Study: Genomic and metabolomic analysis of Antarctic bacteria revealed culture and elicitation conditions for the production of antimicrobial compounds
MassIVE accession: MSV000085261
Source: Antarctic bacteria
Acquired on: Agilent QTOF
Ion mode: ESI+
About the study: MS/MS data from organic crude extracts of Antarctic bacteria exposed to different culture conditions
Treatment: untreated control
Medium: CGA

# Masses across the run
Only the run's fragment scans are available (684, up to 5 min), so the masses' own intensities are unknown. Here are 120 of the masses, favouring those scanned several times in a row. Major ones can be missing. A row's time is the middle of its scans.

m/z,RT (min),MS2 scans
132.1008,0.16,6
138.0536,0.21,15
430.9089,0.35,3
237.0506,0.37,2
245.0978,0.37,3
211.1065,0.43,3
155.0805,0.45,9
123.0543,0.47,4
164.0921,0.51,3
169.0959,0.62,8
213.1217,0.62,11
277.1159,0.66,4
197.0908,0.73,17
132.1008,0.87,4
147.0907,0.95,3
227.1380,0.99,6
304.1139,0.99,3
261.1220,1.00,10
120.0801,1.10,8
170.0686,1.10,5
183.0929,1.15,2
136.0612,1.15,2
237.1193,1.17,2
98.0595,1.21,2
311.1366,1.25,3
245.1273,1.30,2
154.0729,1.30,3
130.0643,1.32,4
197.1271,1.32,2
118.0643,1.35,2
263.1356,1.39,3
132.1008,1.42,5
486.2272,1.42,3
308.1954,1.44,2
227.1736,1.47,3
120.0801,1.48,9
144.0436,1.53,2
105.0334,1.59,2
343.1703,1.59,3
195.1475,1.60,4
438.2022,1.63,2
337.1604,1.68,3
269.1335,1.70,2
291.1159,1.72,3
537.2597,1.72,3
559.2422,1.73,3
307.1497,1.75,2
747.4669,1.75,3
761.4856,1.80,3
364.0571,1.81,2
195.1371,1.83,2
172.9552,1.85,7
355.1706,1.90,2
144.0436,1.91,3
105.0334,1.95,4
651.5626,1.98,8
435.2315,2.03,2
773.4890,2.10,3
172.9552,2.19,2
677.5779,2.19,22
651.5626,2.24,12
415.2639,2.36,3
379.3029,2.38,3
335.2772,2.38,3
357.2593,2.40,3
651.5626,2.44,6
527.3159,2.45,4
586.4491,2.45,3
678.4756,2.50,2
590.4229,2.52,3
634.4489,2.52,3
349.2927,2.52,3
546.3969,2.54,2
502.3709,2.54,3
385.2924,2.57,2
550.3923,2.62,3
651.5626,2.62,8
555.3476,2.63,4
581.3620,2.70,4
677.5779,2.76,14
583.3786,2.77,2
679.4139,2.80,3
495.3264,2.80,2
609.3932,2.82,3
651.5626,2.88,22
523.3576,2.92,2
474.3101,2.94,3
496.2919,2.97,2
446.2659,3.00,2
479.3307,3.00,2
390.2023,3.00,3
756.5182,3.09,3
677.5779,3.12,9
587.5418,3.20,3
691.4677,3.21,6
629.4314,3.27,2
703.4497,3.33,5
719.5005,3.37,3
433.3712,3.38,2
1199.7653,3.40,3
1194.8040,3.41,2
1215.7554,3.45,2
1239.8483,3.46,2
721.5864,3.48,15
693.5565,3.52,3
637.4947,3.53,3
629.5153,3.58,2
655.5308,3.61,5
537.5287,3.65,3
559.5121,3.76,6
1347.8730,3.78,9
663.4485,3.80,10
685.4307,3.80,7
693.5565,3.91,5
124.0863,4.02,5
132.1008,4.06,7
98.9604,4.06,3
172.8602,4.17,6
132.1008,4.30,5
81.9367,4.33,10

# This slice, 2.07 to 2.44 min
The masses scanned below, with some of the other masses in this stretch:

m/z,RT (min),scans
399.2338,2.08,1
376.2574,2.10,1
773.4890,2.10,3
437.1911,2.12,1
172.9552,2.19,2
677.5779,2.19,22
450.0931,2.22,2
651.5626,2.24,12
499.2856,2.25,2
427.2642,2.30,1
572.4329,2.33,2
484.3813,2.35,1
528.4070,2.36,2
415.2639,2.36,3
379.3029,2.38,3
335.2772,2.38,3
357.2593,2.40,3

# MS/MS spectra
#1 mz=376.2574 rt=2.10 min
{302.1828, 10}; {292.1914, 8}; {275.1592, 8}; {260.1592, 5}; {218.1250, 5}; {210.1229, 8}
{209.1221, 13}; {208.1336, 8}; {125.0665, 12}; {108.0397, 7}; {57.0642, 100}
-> Best ion formula, uncertain: C21H34N3O3+. This scan alone may not settle the call. Some main peaks are unassigned, so the spectrum may be mixed.

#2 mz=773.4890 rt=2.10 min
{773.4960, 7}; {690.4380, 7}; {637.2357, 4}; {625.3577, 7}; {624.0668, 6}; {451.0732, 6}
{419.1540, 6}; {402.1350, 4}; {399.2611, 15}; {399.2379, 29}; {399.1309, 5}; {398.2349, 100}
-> [2M+Na]+ of C21H33N3O3; best candidate, uncertain: CC(C)(C)C(=O)Nc1cc(NC(=O)C(C)(C)C)cc(NC(=O)C(C)(C)C)c1. Another ion of the same compound would help confirm this.
Assigned peaks:
  625.3577 C37H50N2NaO5+
  773.4960 precursor

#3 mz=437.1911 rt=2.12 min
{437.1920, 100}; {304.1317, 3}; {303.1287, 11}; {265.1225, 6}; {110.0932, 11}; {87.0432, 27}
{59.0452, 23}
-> Best ion formula, uncertain: C24H30NaO6+. Another ion of the same compound would help confirm this.

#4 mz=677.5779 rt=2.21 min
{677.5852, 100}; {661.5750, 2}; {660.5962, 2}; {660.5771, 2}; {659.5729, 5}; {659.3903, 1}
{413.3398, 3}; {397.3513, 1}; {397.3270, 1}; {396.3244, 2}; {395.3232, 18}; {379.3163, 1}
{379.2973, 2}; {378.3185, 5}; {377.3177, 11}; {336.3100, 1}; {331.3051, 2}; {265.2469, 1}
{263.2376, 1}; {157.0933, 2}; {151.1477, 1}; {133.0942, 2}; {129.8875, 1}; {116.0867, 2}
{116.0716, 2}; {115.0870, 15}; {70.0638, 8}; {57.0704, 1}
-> [M+H]+ of C41H76N2O5; a weak lead is CCCCCCCCC=CCCCCCCCC(=O)OC(C=CCCCCCCCC)CCCCCCC(=O)NC(CCCN)C(=O)O or something close to it.
Possible structures for C41H76N2O5 [M+H]+ (probability):
  CCCCCCCCC=CCCCCCCCC(=O)OC(C=CCCCCCCCC)CCCCCCC(=O)NC(CCCN)C(=O)O: 33%
  something else: 67%
Assigned peaks:
  57.0704 C4H9+
  70.0638 C4H8N+
  115.0870 C5H11N2O+
  116.0716 C5H10NO2+
  151.1477 C11H19+
  263.2376 C18H31O+
  377.3177 C23H41N2O2+
  378.3185 C20H44NO5+
  379.2973 C22H39N2O3+
  395.3232 C23H43N2O3+
  413.3398 C23H45N2O4+
  659.5729 C41H75N2O4+ (H2O lost)
  677.5852 precursor

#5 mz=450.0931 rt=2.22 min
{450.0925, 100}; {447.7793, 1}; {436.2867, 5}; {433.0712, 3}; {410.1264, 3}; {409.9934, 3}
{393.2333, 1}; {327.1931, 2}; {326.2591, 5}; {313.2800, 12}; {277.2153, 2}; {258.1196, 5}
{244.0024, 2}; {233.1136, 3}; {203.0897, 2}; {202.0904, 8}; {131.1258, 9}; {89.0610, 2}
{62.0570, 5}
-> The ion is C19H23Cl2N3NaO4+. Another ion of the same compound would help confirm this.

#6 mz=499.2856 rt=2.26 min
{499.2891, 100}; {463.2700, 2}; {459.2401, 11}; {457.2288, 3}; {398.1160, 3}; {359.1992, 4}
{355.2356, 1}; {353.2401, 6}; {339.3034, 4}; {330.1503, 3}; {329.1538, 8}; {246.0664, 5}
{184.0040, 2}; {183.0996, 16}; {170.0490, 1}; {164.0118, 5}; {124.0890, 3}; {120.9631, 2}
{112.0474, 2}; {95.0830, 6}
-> The ion is C24H44NaO9+. This scan alone may not settle the call.

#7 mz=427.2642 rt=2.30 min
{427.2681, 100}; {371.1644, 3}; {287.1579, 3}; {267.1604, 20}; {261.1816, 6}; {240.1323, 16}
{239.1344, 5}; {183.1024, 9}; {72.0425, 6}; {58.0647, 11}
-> Best ion formula, uncertain: C21H40NaO7+. This scan alone may not settle the call.

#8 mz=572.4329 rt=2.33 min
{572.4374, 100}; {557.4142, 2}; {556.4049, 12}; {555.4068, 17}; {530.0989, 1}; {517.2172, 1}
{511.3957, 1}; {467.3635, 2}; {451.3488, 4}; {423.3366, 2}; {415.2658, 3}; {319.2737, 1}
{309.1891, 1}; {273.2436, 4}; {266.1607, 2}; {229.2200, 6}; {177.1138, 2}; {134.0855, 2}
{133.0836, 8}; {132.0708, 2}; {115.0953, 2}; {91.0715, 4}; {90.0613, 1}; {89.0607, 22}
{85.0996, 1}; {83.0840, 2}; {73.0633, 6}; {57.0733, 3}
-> The ion is C28H62NO10+. This scan alone may not settle the call.
Assigned peaks:
  73.0633 C4H9O+
  83.0840 C6H11+
  85.0996 C6H13+
  89.0607 C4H9O2+
  266.1607 C11H24NO6+
  273.2436 C16H33O3+
  309.1891 C14H29O7+
  555.4068 C28H59O10+ (NH3 lost)
  556.4049 C27H58NO10+ (CH4 lost)
  572.4374 precursor

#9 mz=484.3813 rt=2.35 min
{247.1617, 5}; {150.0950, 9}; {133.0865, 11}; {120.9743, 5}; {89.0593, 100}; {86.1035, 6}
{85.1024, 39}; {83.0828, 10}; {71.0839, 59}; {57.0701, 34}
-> [M+NH4]+ of C24H50O8; a weak lead is CCCCCCCCCCOCCOCCOCCOCCOCCOCCOCCO or something close to it.
Assigned peaks:
  57.0701 C4H9+
  71.0839 C5H11+
  85.1024 C6H13+
  89.0593 C4H9O2+
  133.0865 C6H13O3+

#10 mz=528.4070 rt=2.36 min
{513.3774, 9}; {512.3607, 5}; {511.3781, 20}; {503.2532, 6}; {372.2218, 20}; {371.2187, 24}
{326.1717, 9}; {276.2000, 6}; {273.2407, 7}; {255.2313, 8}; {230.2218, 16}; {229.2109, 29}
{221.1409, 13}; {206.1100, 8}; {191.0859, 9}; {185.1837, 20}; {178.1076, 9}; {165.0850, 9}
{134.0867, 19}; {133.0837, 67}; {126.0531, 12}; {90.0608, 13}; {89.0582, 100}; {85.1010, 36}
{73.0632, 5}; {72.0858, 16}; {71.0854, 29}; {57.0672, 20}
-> [M+NH4]+ of C26H54O9; a weak lead is CCCCCCCCCCOCCOCCOCCOCCOCCOCCOCCOCCO or something close to it. Class: Organooxygen compounds.
Assigned peaks:
  71.0854 C5H11+
  73.0632 C4H9O+
  85.1010 C6H13+
  89.0582 C4H9O2+
  178.1076 C7H16NO4+
  255.2313 C16H31O2+
  273.2407 C16H33O3+
  372.2218 C15H34NO9+
  511.3781 C26H55O9+ (NH3 lost)

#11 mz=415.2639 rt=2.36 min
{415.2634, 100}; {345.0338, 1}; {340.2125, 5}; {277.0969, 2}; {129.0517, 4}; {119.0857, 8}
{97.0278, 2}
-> [M+Na]+ of C20H40O7; a weak lead is 2-[2-[2-[2-(2-decoxyethoxy)ethoxy]ethoxy]ethoxy]acetic acid, CCCCCCCCCCOCCOCCOCCOCCOCC(=O)O or something close to it. This scan alone may not settle the call.
Assigned peaks:
  97.0278 C5H5O2+
  119.0857 C9H11+
  129.0517 C4H10NaO3+
  415.2634 precursor

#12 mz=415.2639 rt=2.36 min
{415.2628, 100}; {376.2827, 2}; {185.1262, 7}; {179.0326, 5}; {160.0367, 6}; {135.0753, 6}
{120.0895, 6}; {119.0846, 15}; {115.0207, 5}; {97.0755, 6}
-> [M+Na]+ of C20H40O7; a weak lead is 2-[2-[2-[2-(2-decoxyethoxy)ethoxy]ethoxy]ethoxy]acetic acid, CCCCCCCCCCOCCOCCOCCOCCOCC(=O)O or something close to it. This scan alone may not settle the call.
Assigned peaks:
  119.0846 C9H11+
  415.2628 precursor

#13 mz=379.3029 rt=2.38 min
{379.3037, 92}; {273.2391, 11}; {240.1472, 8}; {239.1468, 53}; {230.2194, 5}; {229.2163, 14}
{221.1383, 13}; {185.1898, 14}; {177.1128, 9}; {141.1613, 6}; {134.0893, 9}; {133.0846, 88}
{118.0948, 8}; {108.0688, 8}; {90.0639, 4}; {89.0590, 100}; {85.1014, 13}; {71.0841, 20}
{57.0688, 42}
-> C20H43O6+; most likely C20H42O6 as [M+H]+. No structure assigned.
Assigned peaks:
  57.0688 C4H9+
  71.0841 C5H11+
  85.1014 C6H13+
  89.0590 C4H9O2+
  133.0846 C6H13O3+
  177.1128 C8H17O4+
  185.1898 C12H25O+
  221.1383 C10H21O5+
  229.2163 C14H29O2+
  239.1468 C10H23O6+
  273.2391 C16H33O3+
  379.3037 precursor

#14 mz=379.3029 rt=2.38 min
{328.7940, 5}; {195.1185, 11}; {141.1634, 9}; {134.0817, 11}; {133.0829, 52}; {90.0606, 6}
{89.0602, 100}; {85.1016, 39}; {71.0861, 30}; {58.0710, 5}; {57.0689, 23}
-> C20H43O6+; most likely C20H42O6 as [M+H]+. No structure assigned. This scan alone may not settle the call.
Possible structures for C20H42O6 [M+H]+ (probability):
  2-[2-[2-[2-(2-decoxyethoxy)ethoxy]ethoxy]ethoxy]ethanol, CCCCCCCCCCOCCOCCOCCOCCOCCO: 43%
  CCCCCCC(C)CCOCCOCCOCCOCCOCCO: 5%
  something else: 52%
Assigned peaks:
  57.0689 C4H9+
  71.0861 C5H11+
  85.1016 C6H13+
  89.0602 C4H9O2+
  141.1634 C10H21+

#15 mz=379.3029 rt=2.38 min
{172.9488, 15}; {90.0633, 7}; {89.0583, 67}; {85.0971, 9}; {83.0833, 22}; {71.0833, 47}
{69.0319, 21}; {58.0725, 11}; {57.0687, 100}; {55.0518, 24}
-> C20H43O6+; most likely C20H42O6 as [M+H]+. No structure assigned. This scan alone may not settle the call.
Possible structures for C20H42O6 [M+H]+ (probability):
  2-[2-[2-[2-(2-decoxyethoxy)ethoxy]ethoxy]ethoxy]ethanol, CCCCCCCCCCOCCOCCOCCOCCOCCO: 31%
  CCCCCCC(C)CCOCCOCCOCCOCCOCCO: 5%
  CCCCCCCC(C)COCCOCCOCCOCCOCCO: 3%
  CCCCCC(C)CCCOCCOCCOCCOCCOCCO: 3%
  CC(C)CCCCCCCOCCOCCOCCOCCOCCO: 3%
  something else: 55%
Assigned peaks:
  57.0687 C4H9+
  69.0319 C4H5O+
  89.0583 C4H9O2+

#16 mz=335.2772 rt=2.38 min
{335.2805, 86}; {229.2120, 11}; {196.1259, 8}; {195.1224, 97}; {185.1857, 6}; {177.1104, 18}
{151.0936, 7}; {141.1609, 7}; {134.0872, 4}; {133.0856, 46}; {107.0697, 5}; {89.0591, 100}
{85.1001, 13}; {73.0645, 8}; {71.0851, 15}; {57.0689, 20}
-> [M+H]+ of C18H38O5; a weak lead is 2-[2-[2-(2-decoxyethoxy)ethoxy]ethoxy]ethanol, CCCCCCCCCCOCCOCCOCCOCCO or something close to it.
Assigned peaks:
  57.0689 C4H9+
  71.0851 C5H11+
  73.0645 C4H9O+
  85.1001 C6H13+
  107.0697 C4H11O3+
  195.1224 C8H19O5+
  335.2805 precursor

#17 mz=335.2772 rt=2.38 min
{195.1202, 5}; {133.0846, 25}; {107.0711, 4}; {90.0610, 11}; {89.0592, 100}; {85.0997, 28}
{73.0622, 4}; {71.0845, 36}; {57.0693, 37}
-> [M+H]+ of C18H38O5; a weak lead is 2-[2-[2-(2-decoxyethoxy)ethoxy]ethoxy]ethanol, CCCCCCCCCCOCCOCCOCCOCCO or something close to it. Class: Organooxygen compounds.
Assigned peaks:
  57.0693 C4H9+
  71.0845 C5H11+
  85.0997 C6H13+
  107.0711 C4H11O3+
  195.1202 C8H19O5+

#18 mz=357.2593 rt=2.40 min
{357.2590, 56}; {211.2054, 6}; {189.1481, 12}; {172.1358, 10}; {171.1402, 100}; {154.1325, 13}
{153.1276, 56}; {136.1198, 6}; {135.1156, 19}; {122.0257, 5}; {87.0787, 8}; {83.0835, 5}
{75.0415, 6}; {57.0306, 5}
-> Elutes with scan 16, and the two masses fit one molecule, C18H38O5, as [M+H]+ there and [M+Na]+ here. Without that clue: Best ion formula, uncertain: C20H37O5+. This scan alone may not settle the call.

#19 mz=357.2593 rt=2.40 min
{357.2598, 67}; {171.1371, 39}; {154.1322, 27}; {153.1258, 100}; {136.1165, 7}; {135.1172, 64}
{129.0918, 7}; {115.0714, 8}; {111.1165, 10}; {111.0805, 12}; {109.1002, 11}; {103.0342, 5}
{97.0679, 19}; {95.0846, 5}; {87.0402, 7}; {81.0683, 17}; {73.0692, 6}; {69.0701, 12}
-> Appears at about the same time as scan 16, and together they fit one molecule, C18H38O5, as [M+H]+ there and [M+Na]+ here. Without that clue: Best ion formula, uncertain: C20H37O5+. This scan alone may not settle the call.
Assigned peaks:
  69.0701 C5H9+
  81.0683 C6H9+
  95.0846 C7H11+
  109.1002 C8H13+
  111.0805 C7H11O+
  111.1165 C8H15+
  129.0918 C7H13O2+
  135.1172 C10H15+
  153.1258 C10H17O+
  171.1371 C10H19O2+
  357.2598 precursor

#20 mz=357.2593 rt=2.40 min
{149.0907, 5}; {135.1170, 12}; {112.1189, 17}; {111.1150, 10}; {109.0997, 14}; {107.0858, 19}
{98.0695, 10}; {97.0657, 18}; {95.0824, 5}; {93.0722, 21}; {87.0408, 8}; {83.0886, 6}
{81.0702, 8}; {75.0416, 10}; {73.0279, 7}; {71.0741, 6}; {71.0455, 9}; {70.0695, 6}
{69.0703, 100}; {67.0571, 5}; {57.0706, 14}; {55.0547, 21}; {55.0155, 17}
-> Elutes with scan 16, and the two masses fit one molecule, C18H38O5, as [M+H]+ there and [M+Na]+ here. Without that clue: Best ion formula, uncertain: C20H37O5+. This scan alone may not settle the call.
Assigned peaks:
  55.0547 C4H7+
  57.0706 C4H9+
  69.0703 C5H9+
  73.0279 C3H5O2+
  81.0702 C6H9+
  97.0657 C6H9O+
  107.0858 C8H11+
  109.0997 C8H13+
  111.1150 C8H15+
  135.1170 C10H15+

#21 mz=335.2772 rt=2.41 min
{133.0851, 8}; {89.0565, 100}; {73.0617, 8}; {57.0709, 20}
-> The ion is C18H39O5+. This scan alone may not settle the call. Some main peaks are unassigned, so the spectrum may be mixed.

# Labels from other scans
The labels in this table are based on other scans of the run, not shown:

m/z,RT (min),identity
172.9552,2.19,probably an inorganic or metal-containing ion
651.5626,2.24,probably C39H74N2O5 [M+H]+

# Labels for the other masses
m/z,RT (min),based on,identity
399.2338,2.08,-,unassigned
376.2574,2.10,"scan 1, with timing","probably [M+H]+ of the molecule that gives 773.4890 (C21H33N3O3), usually a lab contaminant"
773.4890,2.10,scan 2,"tentatively CC(C)(C)C(=O)Nc1cc(NC(=O)C(C)(C)C)cc(NC(=O)C(C)(C)C)c1, C21H33N3O3 [2M+Na]+, usually a lab contaminant"
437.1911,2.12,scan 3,tentatively C24H30NaO6+
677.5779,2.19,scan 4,"tentatively CCCCCCCCC=CCCCCCCCC(=O)OC(C=CCCCCCCCC)CCCCCCC(=O)NC(CCCN)C(=O)O or an isomer, C41H76N2O5 [M+H]+"
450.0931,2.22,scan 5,probably C19H23Cl2N3NaO4+
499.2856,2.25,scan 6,probably C24H44NaO9+
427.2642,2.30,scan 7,tentatively C21H40NaO7+
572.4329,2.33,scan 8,probably C28H62NO10+
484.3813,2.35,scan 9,"tentatively CCCCCCCCCCOCCOCCOCCOCCOCCOCCOCCO or an isomer, C24H50O8 [M+NH4]+, usually a lab contaminant"
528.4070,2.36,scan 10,"tentatively CCCCCCCCCCOCCOCCOCCOCCOCCOCCOCCOCCO or an isomer, C26H54O9 [M+NH4]+, usually a lab contaminant"
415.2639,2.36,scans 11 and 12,"tentatively 2-[2-[2-[2-(2-decoxyethoxy)ethoxy]ethoxy]ethoxy]acetic acid or an isomer, C20H40O7 [M+Na]+, usually a lab contaminant"
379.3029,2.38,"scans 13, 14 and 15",probably C20H42O6 [M+H]+
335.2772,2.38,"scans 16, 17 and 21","tentatively 2-[2-[2-(2-decoxyethoxy)ethoxy]ethoxy]ethanol or an isomer, C18H38O5 [M+H]+, usually a lab contaminant"
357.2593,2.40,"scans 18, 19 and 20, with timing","tentatively C20H37O5+, though it may just be [M+Na]+ of the molecule that gives 335.2772 (C18H38O5), usually a lab contaminant"

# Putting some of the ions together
- At 2.10 min, 2 masses probably come from one molecule, tentatively CC(C)(C)C(=O)Nc1cc(NC(=O)C(C)(C)C)cc(NC(=O)C(C)(C)C)c1 (C21H33N3O3), usually a lab contaminant: 773.4890 [2M+Na]+ and 376.2574 [M+H]+.